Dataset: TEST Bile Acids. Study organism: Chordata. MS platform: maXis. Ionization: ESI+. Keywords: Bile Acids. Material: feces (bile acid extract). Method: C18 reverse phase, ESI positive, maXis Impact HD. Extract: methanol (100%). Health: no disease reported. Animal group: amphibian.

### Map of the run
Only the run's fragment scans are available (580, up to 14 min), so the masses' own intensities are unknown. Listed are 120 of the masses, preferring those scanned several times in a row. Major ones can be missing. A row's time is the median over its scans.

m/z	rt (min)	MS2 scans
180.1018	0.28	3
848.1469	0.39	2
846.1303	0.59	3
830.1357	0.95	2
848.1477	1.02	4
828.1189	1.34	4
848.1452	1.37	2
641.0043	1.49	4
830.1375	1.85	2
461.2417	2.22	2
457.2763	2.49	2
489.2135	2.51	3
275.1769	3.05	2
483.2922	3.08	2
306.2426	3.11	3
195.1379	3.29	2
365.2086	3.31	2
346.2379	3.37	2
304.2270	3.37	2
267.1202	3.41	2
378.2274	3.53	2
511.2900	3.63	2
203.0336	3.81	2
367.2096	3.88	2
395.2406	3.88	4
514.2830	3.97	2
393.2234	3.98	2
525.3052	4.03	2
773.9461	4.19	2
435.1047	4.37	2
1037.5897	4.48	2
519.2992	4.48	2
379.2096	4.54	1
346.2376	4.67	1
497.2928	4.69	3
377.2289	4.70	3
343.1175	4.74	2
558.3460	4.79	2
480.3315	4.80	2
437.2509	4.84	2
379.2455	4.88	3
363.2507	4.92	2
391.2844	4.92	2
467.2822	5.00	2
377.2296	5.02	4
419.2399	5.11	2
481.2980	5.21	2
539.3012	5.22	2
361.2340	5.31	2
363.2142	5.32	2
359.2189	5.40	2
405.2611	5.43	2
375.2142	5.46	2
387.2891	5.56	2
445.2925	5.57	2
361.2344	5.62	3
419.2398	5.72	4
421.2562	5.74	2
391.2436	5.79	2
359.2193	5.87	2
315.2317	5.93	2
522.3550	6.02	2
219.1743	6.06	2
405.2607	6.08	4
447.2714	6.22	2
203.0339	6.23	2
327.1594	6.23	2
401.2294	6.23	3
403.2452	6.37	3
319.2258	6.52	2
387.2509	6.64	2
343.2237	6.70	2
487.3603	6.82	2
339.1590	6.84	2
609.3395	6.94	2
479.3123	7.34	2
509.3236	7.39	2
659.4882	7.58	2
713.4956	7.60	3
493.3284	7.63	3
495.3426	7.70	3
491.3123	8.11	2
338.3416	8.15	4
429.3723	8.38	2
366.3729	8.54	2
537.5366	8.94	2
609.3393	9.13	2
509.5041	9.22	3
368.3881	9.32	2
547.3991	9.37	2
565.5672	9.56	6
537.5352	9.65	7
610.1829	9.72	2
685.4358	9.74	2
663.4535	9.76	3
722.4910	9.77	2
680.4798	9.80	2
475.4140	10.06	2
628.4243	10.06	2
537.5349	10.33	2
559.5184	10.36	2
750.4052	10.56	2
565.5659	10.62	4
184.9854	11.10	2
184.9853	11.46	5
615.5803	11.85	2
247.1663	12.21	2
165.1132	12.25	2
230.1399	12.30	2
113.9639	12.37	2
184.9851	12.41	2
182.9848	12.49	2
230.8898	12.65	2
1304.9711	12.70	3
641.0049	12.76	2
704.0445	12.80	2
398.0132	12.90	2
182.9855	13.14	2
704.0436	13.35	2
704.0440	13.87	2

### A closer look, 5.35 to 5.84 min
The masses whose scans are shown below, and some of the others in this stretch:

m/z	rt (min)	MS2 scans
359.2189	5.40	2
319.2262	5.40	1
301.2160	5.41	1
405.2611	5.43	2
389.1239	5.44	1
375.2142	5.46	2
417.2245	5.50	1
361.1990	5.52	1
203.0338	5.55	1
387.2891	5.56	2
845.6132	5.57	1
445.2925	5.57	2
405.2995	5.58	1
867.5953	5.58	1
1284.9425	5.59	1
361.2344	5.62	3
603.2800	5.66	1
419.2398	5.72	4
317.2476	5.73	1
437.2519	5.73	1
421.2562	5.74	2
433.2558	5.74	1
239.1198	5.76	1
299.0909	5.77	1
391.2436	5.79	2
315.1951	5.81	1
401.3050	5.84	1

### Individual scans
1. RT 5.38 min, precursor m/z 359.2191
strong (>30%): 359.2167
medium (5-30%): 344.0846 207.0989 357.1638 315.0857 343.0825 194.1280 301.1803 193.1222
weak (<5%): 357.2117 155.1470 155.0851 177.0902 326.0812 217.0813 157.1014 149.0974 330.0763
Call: By mass alone: 157.1014 C12H13+, 155.0851 C12H11+. No confident formula. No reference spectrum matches.

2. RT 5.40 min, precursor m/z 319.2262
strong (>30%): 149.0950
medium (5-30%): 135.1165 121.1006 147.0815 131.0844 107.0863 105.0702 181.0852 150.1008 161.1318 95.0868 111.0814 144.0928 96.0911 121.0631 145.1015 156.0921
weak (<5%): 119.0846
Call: Ion C20H31O3+, likely [M+H]+ of C20H30O3; structure open.

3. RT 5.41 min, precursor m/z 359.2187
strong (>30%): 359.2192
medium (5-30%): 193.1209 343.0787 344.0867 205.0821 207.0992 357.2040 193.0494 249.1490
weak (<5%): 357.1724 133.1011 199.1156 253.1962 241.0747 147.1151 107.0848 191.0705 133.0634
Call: Best ion formula, uncertain: C20H32NaO4+.

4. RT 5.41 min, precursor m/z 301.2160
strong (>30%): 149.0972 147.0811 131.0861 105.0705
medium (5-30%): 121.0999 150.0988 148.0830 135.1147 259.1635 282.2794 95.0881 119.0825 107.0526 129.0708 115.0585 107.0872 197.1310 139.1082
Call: Elutes with scan 2, and the two masses fit one molecule, C20H30O3, as [M+H]+ there and [M+H-H2O]+ here. The ion is then C20H29O2+.

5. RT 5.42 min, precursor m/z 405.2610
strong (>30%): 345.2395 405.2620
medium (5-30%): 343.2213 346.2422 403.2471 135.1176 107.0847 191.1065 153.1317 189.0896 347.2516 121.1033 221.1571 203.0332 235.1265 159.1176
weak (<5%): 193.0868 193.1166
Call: Best ion formula, uncertain: C22H38NaO5+. Confidence 0.80.
Peak formulas, by exact mass:
  405.2620 = C22H38NaO5+ precursor
  345.2395 = C20H34NaO3+ (C2H4O2 lost)
  191.1065 = C12H15O2+
  159.1176 = C12H15+
  135.1176 = C10H15+
  107.0847 = C8H11+

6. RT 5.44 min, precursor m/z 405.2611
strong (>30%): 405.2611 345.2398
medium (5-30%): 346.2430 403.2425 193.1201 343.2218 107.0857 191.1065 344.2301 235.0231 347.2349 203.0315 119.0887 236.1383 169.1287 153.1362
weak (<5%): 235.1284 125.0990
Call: Best ion formula, uncertain: C22H38NaO5+. Confidence 0.79.
Peak formulas, by exact mass:
  405.2611 = C22H38NaO5+ precursor
  345.2398 = C20H34NaO3+ (C2H4O2 lost)
  193.1201 = C10H18NaO2+
  191.1065 = C12H15O2+
  107.0857 = C8H11+

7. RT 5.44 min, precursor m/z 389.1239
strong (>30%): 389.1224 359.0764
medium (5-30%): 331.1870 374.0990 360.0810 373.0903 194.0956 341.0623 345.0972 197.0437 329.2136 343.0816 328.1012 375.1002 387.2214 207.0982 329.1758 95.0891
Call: Ion C20H21O8+, likely [M+H]+ of C20H20O8; structure open. Confidence 0.84. Class: Flavonoids.
Peak formulas, by exact mass:
  389.1224 = C20H21O8+ precursor
  374.0990 = C19H18O8+•
  373.0903 = C19H17O8+ (CH4 lost)
  359.0764 = C18H15O8+ (C2H6 lost)
  345.0972 = C18H17O7+ (C2H4O lost)
  343.0816 = C18H15O7+ (C2H6O lost)
  197.0437 = C9H9O5+ (C11H12O3 lost)
Chance of each structure for C20H20O8 [M+H]+:
  5-Demethylnobiletin, COc1ccc(-c2cc(=O)c3c(O)c(OC)c(OC)c(OC)c3o2)cc1OC: 0.11
  other: 0.89

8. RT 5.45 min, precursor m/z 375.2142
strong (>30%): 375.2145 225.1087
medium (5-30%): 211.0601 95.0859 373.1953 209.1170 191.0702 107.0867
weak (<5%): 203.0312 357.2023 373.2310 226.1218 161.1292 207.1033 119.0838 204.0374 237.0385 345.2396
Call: The ion is C20H32NaO5+. Confidence 0.97.
Peak formulas, by exact mass:
  375.2145 = C20H32NaO5+ precursor
  357.2023 = C20H30NaO4+ (H2O lost)
  225.1087 = C10H18NaO4+ (C10H14O lost)
  211.0601 = C10H11O5+ (C10H21Na lost)
  209.1170 = C12H17O3+ (C8H15NaO2 lost)
  203.0312 = C9H8NaO4+ (C11H24O lost)
  191.0702 = C11H11O3+
  95.0859 = C7H11+
Chance of each structure for C20H32O5 [M+Na]+:
  PGI2, CCCCCC(O)C=CC1C(O)CC2OC(=CCCCC(=O)O)CC21: 0.28
  Thromboxane A2, CCCCCC(O)C=CC1OC2CC(O2)C1CC=CCCCC(=O)O: 0.07
  other: 0.65

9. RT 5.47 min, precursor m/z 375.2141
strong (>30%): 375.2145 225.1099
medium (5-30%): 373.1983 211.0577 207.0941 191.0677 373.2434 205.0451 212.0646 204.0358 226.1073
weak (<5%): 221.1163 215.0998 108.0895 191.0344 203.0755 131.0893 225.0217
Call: Best ion formula, uncertain: C20H32NaO5+. Confidence 0.89.
Peak formulas, by exact mass:
  375.2145 = C20H32NaO5+ precursor
  225.1099 = C10H18NaO4+ (C10H14O lost)
  221.1163 = C13H17O3+ (C7H15NaO2 lost)
  211.0577 = C8H12NaO5+ (C12H20 lost)
  191.0677 = C9H12NaO3+ (C11H20O2 lost)

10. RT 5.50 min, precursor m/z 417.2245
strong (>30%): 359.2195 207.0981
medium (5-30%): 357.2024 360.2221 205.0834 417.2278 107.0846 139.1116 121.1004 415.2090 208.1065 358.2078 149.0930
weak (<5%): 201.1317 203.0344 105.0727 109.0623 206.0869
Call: Best ion formula, uncertain: C22H34NaO6+. Confidence 0.57.
Peak formulas, by exact mass:
  417.2278 = C22H34NaO6+ precursor
  359.2195 = C20H32NaO4+ (C2H2O2 lost)
  357.2024 = C20H30NaO4+ (C2H4O2 lost)
  207.0981 = C10H16NaO3+
  205.0834 = C10H14NaO3+
  203.0344 = C11H7O4+
  149.0930 = C8H14NaO+
  139.1116 = C9H15O+
  121.1004 = C9H13+
  109.0623 = C5H10NaO+
  107.0846 = C8H11+

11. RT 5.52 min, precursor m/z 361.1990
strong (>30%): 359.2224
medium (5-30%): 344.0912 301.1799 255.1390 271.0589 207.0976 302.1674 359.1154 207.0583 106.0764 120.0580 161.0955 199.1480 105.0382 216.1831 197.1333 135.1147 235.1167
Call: By mass alone: 161.0955 C11H13O+. No confident formula. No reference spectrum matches.

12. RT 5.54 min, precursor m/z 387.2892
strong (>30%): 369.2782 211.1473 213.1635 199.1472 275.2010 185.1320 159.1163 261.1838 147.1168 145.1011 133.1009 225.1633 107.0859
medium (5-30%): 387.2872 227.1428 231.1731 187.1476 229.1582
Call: The ion is C25H39O3+. May be an in-source fragment. Confidence 1.00.
Peak formulas, by exact mass:
  387.2872 = C25H39O3+ precursor
  369.2782 = C25H37O2+ (H2O lost)
  275.2010 = C18H27O2+ (C7H12O lost)
  261.1838 = C17H25O2+ (C8H14O lost)
  229.1582 = C16H21O+ (C9H18O2 lost)
  227.1428 = C16H19O+ (C9H20O2 lost)
  225.1633 = C17H21+ (C8H18O3 lost)
  213.1635 = C16H21+ (C9H18O3 lost)
  211.1473 = C16H19+ (C9H20O3 lost)
  199.1472 = C15H19+ (C10H20O3 lost)
  187.1476 = C14H19+
  185.1320 = C14H17+
  159.1163 = C12H15+
  147.1168 = C11H15+
  145.1011 = C11H13+
  133.1009 = C10H13+
  107.0859 = C8H11+

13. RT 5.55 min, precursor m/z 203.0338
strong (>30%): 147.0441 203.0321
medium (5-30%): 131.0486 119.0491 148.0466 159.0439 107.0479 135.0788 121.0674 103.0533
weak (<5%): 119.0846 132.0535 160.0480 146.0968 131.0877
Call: Precursor loses CO2 to 159.0439. Formula candidates: C11H7O4+, score 0.83. If right, neutral C11H6O4, [M+H]+. Under C11H7O4+: fragment formulas: 159.0439 C10H7O2+, 147.0441 C9H7O2+, 131.0486 C9H7O+, 119.0491 C8H7O+, 103.0533 C8H7+. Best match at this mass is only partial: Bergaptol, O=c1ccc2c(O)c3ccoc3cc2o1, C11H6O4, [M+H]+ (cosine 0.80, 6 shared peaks).

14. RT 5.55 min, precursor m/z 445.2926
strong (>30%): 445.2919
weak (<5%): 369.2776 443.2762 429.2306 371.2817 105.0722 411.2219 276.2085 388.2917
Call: Best ion formula, uncertain: C25H42NaO5+.

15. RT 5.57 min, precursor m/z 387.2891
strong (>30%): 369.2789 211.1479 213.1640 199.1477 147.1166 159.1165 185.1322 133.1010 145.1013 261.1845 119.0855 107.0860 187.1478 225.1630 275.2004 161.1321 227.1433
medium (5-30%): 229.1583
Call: The ion is C25H39O3+. May be an in-source fragment. Confidence 1.00.
Peak formulas, by exact mass:
  369.2789 = C25H37O2+ (H2O lost)
  275.2004 = C18H27O2+ (C7H12O lost)
  261.1845 = C17H25O2+ (C8H14O lost)
  229.1583 = C16H21O+ (C9H18O2 lost)
  227.1433 = C16H19O+ (C9H20O2 lost)
  225.1630 = C17H21+ (C8H18O3 lost)
  213.1640 = C16H21+ (C9H18O3 lost)
  211.1479 = C16H19+ (C9H20O3 lost)
  199.1477 = C15H19+ (C10H20O3 lost)
  187.1478 = C14H19+
  185.1322 = C14H17+
  161.1321 = C12H17+
  159.1165 = C12H15+
  147.1166 = C11H15+
  145.1013 = C11H13+
  133.1010 = C10H13+
  119.0855 = C9H11+
  107.0860 = C8H11+

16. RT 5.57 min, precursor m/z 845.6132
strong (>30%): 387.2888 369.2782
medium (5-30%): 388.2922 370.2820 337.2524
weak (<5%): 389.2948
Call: The ion is C50H85O10+. Confidence 0.99.
Peak formulas, by exact mass:
  387.2888 = C25H39O3+
  369.2782 = C25H37O2+
  337.2524 = C24H33O+

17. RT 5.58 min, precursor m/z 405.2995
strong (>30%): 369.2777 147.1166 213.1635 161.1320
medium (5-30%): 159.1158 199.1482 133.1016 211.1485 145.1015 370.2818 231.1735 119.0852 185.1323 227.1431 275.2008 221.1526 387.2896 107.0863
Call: The ion is C25H41O4+. Confidence 1.00.
Peak formulas, by exact mass:
  387.2896 = C25H39O3+ (H2O lost)
  369.2777 = C25H37O2+ (2 H2O lost)
  275.2008 = C18H27O2+ (C7H14O2 lost)
  231.1735 = C16H23O+ (C9H18O3 lost)
  221.1526 = C14H21O2+ (C11H20O2 lost)
  213.1635 = C16H21+ (C9H20O4 lost)
  211.1485 = C16H19+
  199.1482 = C15H19+
  185.1323 = C14H17+
  161.1320 = C12H17+
  159.1158 = C12H15+
  147.1166 = C11H15+
  145.1015 = C11H13+
  133.1016 = C10H13+
  119.0852 = C9H11+
  107.0863 = C8H11+

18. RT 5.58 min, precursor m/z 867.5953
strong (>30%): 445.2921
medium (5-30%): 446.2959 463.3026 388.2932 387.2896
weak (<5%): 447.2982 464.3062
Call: The ion is C50H84NaO10+. Confidence 1.00. Class: Steroids and steroid derivatives.
Peak formulas, by exact mass:
  463.3026 = C25H44NaO6+
  445.2921 = C25H42NaO5+
  387.2896 = C25H39O3+

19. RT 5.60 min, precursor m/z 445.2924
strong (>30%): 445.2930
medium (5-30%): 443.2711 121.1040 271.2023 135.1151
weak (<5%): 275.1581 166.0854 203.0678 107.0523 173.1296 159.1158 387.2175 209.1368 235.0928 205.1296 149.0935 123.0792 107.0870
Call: Best ion formula, uncertain: C25H42NaO5+. This scan alone may not settle the call.

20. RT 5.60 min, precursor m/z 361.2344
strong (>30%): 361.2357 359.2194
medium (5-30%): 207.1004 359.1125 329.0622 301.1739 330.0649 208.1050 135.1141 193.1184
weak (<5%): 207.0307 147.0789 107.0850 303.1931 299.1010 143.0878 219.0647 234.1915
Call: Ion C20H34NaO4+, likely [M+Na]+ of C20H34O4; structure open.

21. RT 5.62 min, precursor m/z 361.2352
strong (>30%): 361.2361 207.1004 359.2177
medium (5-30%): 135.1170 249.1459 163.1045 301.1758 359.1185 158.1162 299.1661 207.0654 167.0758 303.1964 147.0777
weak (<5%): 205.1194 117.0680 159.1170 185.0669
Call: Best ion formula, uncertain: C20H34NaO4+.

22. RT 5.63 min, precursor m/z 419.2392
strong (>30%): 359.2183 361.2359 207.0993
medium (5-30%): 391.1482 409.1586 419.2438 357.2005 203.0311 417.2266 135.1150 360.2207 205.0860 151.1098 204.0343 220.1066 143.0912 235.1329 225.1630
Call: Best ion formula, uncertain: C22H36NaO6+. This scan alone may not settle the call. Confidence 0.86.
Peak formulas, by exact mass:
  419.2438 = C22H36NaO6+ precursor
  361.2359 = C22H33O4+
  359.2183 = C20H32NaO4+ (C2H4O2 lost)
  235.1329 = C14H19O3+ (C8H17NaO3 lost)
  225.1630 = C17H21+
  207.0993 = C10H16NaO3+
  205.0860 = C12H13O3+
  203.0311 = C9H8NaO4+
  151.1098 = C8H16NaO+

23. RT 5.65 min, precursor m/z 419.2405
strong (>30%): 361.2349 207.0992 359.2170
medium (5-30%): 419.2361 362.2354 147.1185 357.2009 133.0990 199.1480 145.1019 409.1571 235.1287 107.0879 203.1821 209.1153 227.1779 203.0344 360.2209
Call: Best ion formula, uncertain: C22H36NaO6+. Confidence 0.88.
Peak formulas, by exact mass:
  419.2361 = C22H36NaO6+ precursor
  361.2349 = C20H34NaO4+ (C2H2O2 lost)
  209.1153 = C10H18NaO3+
  207.0992 = C10H16NaO3+
  199.1480 = C15H19+
  145.1019 = C11H13+

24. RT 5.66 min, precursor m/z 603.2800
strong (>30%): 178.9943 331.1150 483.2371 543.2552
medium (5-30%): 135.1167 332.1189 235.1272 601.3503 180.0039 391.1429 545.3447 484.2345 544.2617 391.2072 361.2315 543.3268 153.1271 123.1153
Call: By mass alone: 153.1271 C10H17O+, 135.1167 C10H15+. No confident formula. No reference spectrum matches.

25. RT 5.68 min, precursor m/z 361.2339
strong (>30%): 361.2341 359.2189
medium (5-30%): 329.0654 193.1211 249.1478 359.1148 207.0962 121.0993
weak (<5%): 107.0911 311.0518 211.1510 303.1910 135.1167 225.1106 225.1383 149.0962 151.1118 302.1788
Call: Best ion formula, uncertain: C20H34NaO4+. May be an in-source fragment.

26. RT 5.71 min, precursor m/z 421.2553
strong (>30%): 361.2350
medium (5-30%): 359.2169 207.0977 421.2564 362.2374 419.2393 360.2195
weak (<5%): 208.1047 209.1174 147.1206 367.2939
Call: Ion C22H38NaO6+, likely [M+Na]+ of C22H38O6; structure open. Confidence 0.96. Class: Prenol lipids.
Peak formulas, by exact mass:
  421.2564 = C22H38NaO6+ precursor
  361.2350 = C20H34NaO4+ (C2H4O2 lost)

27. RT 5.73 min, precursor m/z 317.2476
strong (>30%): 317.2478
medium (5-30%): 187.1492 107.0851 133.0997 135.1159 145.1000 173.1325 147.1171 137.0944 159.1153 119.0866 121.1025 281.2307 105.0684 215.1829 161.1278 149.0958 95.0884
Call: By mass alone: 173.1325 C13H17+, 149.0958 C10H13O+, 147.1171 C11H15+, 107.0851 C8H11+. No confident formula. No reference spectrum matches.

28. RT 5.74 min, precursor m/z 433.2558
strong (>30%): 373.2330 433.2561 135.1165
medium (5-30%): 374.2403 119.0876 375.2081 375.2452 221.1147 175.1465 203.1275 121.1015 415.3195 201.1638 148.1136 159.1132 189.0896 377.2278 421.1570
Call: Best ion formula, uncertain: C23H38NaO6+.

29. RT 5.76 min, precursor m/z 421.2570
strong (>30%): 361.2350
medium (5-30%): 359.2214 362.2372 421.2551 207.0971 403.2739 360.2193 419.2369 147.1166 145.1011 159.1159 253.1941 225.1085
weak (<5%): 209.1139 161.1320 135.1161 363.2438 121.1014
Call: Ion C22H38NaO6+, likely [M+Na]+ of C22H38O6; structure open. Confidence 0.93. Class: Prenol lipids.
Peak formulas, by exact mass:
  421.2551 = C22H38NaO6+ precursor
  361.2350 = C20H34NaO4+ (C2H4O2 lost)
  253.1941 = C19H25+
  209.1139 = C10H18NaO3+
  161.1320 = C12H17+
  159.1159 = C12H15+
  147.1166 = C11H15+
  145.1011 = C11H13+
  135.1161 = C10H15+
  121.1014 = C9H13+

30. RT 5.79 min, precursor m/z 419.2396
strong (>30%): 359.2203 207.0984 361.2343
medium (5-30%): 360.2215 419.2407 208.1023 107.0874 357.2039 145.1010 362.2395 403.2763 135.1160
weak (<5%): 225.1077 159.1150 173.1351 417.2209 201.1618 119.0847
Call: Ion C22H36NaO6+, likely [M+Na]+ of C22H36O6; structure open. Confidence 0.93.
Peak formulas, by exact mass:
  419.2407 = C22H36NaO6+ precursor
  361.2343 = C20H34NaO4+ (C2H2O2 lost)
  359.2203 = C22H31O4+
  357.2039 = C20H30NaO4+ (C2H6O2 lost)
  207.0984 = C10H16NaO3+
  145.1010 = C11H13+
  135.1160 = C10H15+

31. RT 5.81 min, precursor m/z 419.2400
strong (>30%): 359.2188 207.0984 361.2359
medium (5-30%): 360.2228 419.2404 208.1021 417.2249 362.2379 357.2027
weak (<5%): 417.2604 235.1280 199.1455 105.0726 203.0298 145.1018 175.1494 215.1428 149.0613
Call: Ion C22H36NaO6+, likely [M+Na]+ of C22H36O6; structure open. Confidence 0.92.
Peak formulas, by exact mass:
  419.2404 = C22H36NaO6+ precursor
  359.2188 = C20H32NaO4+ (C2H4O2 lost)
  357.2027 = C20H30NaO4+ (C2H6O2 lost)
  207.0984 = C10H16NaO3+

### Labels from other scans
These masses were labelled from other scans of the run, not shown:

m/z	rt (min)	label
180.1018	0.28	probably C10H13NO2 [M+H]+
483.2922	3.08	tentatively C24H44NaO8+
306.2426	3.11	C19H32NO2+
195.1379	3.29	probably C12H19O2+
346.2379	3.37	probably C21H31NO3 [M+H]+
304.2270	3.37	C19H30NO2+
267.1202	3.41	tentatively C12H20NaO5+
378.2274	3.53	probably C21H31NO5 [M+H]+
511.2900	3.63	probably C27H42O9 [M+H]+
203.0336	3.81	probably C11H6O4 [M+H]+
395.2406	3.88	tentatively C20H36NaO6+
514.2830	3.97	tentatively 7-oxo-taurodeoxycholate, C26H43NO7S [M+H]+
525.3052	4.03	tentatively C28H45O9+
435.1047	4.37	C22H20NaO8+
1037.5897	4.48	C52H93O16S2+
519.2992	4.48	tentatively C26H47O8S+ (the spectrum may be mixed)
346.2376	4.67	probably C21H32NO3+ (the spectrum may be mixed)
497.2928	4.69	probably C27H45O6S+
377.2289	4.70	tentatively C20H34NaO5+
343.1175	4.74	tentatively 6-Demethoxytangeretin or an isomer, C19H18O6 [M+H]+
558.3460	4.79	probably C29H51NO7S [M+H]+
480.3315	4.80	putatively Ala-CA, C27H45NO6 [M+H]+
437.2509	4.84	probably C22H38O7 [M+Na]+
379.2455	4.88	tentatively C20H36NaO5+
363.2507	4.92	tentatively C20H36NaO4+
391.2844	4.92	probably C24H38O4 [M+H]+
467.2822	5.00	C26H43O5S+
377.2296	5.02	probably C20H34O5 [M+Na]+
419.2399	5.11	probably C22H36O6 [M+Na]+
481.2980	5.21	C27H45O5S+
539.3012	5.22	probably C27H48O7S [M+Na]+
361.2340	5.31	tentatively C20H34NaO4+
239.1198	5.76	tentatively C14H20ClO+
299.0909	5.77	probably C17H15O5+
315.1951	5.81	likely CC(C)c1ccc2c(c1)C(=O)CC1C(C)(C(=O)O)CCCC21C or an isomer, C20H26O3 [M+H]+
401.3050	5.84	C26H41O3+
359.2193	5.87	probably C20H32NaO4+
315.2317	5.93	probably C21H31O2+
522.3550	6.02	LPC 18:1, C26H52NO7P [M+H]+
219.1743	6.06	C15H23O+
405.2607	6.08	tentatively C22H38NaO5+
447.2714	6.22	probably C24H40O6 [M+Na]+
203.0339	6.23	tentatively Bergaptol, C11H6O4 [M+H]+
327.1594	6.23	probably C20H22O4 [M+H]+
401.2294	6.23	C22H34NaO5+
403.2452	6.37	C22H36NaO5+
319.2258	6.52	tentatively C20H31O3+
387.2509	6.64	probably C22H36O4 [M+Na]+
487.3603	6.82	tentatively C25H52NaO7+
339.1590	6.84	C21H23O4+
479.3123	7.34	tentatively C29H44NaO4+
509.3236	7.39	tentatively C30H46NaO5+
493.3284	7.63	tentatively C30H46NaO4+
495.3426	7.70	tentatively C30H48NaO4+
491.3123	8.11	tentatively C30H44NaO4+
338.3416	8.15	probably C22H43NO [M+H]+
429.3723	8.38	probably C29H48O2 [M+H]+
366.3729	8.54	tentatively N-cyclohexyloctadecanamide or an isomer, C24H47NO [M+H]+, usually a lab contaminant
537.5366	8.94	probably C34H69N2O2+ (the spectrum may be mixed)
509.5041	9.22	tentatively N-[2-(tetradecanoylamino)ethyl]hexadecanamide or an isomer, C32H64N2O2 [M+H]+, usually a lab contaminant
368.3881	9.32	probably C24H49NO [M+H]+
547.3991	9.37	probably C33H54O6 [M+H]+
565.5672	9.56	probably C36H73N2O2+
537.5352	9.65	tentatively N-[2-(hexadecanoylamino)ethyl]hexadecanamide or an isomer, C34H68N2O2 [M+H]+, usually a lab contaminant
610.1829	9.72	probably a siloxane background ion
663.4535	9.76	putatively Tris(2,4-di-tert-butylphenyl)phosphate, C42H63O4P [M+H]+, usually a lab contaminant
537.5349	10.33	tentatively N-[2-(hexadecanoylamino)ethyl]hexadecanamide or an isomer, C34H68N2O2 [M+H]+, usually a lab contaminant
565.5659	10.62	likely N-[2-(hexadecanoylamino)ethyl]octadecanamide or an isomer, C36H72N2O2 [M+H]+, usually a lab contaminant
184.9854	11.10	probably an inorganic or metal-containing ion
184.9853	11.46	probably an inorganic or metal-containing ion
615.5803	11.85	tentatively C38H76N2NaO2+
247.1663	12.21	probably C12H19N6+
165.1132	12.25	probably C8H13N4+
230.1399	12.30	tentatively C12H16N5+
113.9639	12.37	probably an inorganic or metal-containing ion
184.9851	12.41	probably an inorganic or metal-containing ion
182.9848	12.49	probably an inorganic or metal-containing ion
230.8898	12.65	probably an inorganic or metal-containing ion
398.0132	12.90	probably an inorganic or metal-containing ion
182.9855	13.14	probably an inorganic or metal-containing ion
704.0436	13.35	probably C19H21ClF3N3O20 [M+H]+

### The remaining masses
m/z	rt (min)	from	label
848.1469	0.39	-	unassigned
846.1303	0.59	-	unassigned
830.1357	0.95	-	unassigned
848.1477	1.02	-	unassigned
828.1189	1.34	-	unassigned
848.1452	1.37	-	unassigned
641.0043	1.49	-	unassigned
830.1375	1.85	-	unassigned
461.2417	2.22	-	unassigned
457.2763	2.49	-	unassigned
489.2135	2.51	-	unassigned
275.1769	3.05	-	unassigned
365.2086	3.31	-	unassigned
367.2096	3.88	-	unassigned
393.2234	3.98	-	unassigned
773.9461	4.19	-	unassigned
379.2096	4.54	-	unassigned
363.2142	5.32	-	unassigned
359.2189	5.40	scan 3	tentatively C20H32NaO4+
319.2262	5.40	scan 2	probably C20H30O3 [M+H]+
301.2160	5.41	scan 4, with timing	probably [M+H-H2O]+ of the molecule that gives 319.2262 (C20H30O3)
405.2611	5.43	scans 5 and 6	tentatively C22H38NaO5+
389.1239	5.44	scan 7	probably C20H20O8 [M+H]+
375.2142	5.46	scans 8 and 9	C20H32NaO5+
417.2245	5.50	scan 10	tentatively C22H34NaO6+
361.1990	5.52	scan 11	unassigned
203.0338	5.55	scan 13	unassigned
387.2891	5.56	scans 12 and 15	C25H39O3+
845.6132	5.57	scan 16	C50H85O10+
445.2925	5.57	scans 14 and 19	tentatively C25H42NaO5+
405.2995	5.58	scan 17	C25H41O4+
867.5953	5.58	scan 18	C50H84NaO10+
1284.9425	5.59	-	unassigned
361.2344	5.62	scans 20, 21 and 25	probably C20H34O4 [M+Na]+
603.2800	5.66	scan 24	unassigned
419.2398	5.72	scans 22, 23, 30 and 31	probably C22H36O6 [M+Na]+
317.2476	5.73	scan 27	unassigned
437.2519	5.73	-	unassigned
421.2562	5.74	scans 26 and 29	probably C22H38O6 [M+Na]+
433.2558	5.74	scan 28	tentatively C23H38NaO6+
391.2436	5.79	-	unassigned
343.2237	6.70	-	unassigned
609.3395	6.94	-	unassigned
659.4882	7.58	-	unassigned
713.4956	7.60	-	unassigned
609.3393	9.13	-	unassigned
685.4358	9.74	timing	probably [M+Na]+ of the molecule that gives 663.4535 (putatively Tris(2,4-di-tert-butylphenyl)phosphate), usually a lab contaminant
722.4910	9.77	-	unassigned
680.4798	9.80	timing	probably [M+NH4]+ of the molecule that gives 663.4535 (putatively Tris(2,4-di-tert-butylphenyl)phosphate), usually a lab contaminant
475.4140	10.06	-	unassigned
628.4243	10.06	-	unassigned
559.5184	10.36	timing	probably [M+Na]+ of the molecule that gives 537.5349 (tentatively N-[2-(hexadecanoylamino)ethyl]hexadecanamide or an isomer), usually a lab contaminant
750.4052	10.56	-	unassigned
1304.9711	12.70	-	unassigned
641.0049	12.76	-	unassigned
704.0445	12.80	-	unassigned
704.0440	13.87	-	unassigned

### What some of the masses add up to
- At 5.40 min, 2 masses probably come from one molecule, C20H30O3: 319.2262 [M+H]+ and 301.2160 [M+H-H2O]+.
- At 9.76 min, 3 masses probably come from one molecule, putatively Tris(2,4-di-tert-butylphenyl)phosphate (C42H63O4P), usually a lab contaminant: 663.4535 [M+H]+, 685.4358 [M+Na]+ and 680.4798 [M+NH4]+.
- At 10.33 min, 2 masses probably come from one molecule, tentatively N-[2-(hexadecanoylamino)ethyl]hexadecanamide or an isomer (C34H68N2O2), usually a lab contaminant: 537.5349 [M+H]+ and 559.5184 [M+Na]+.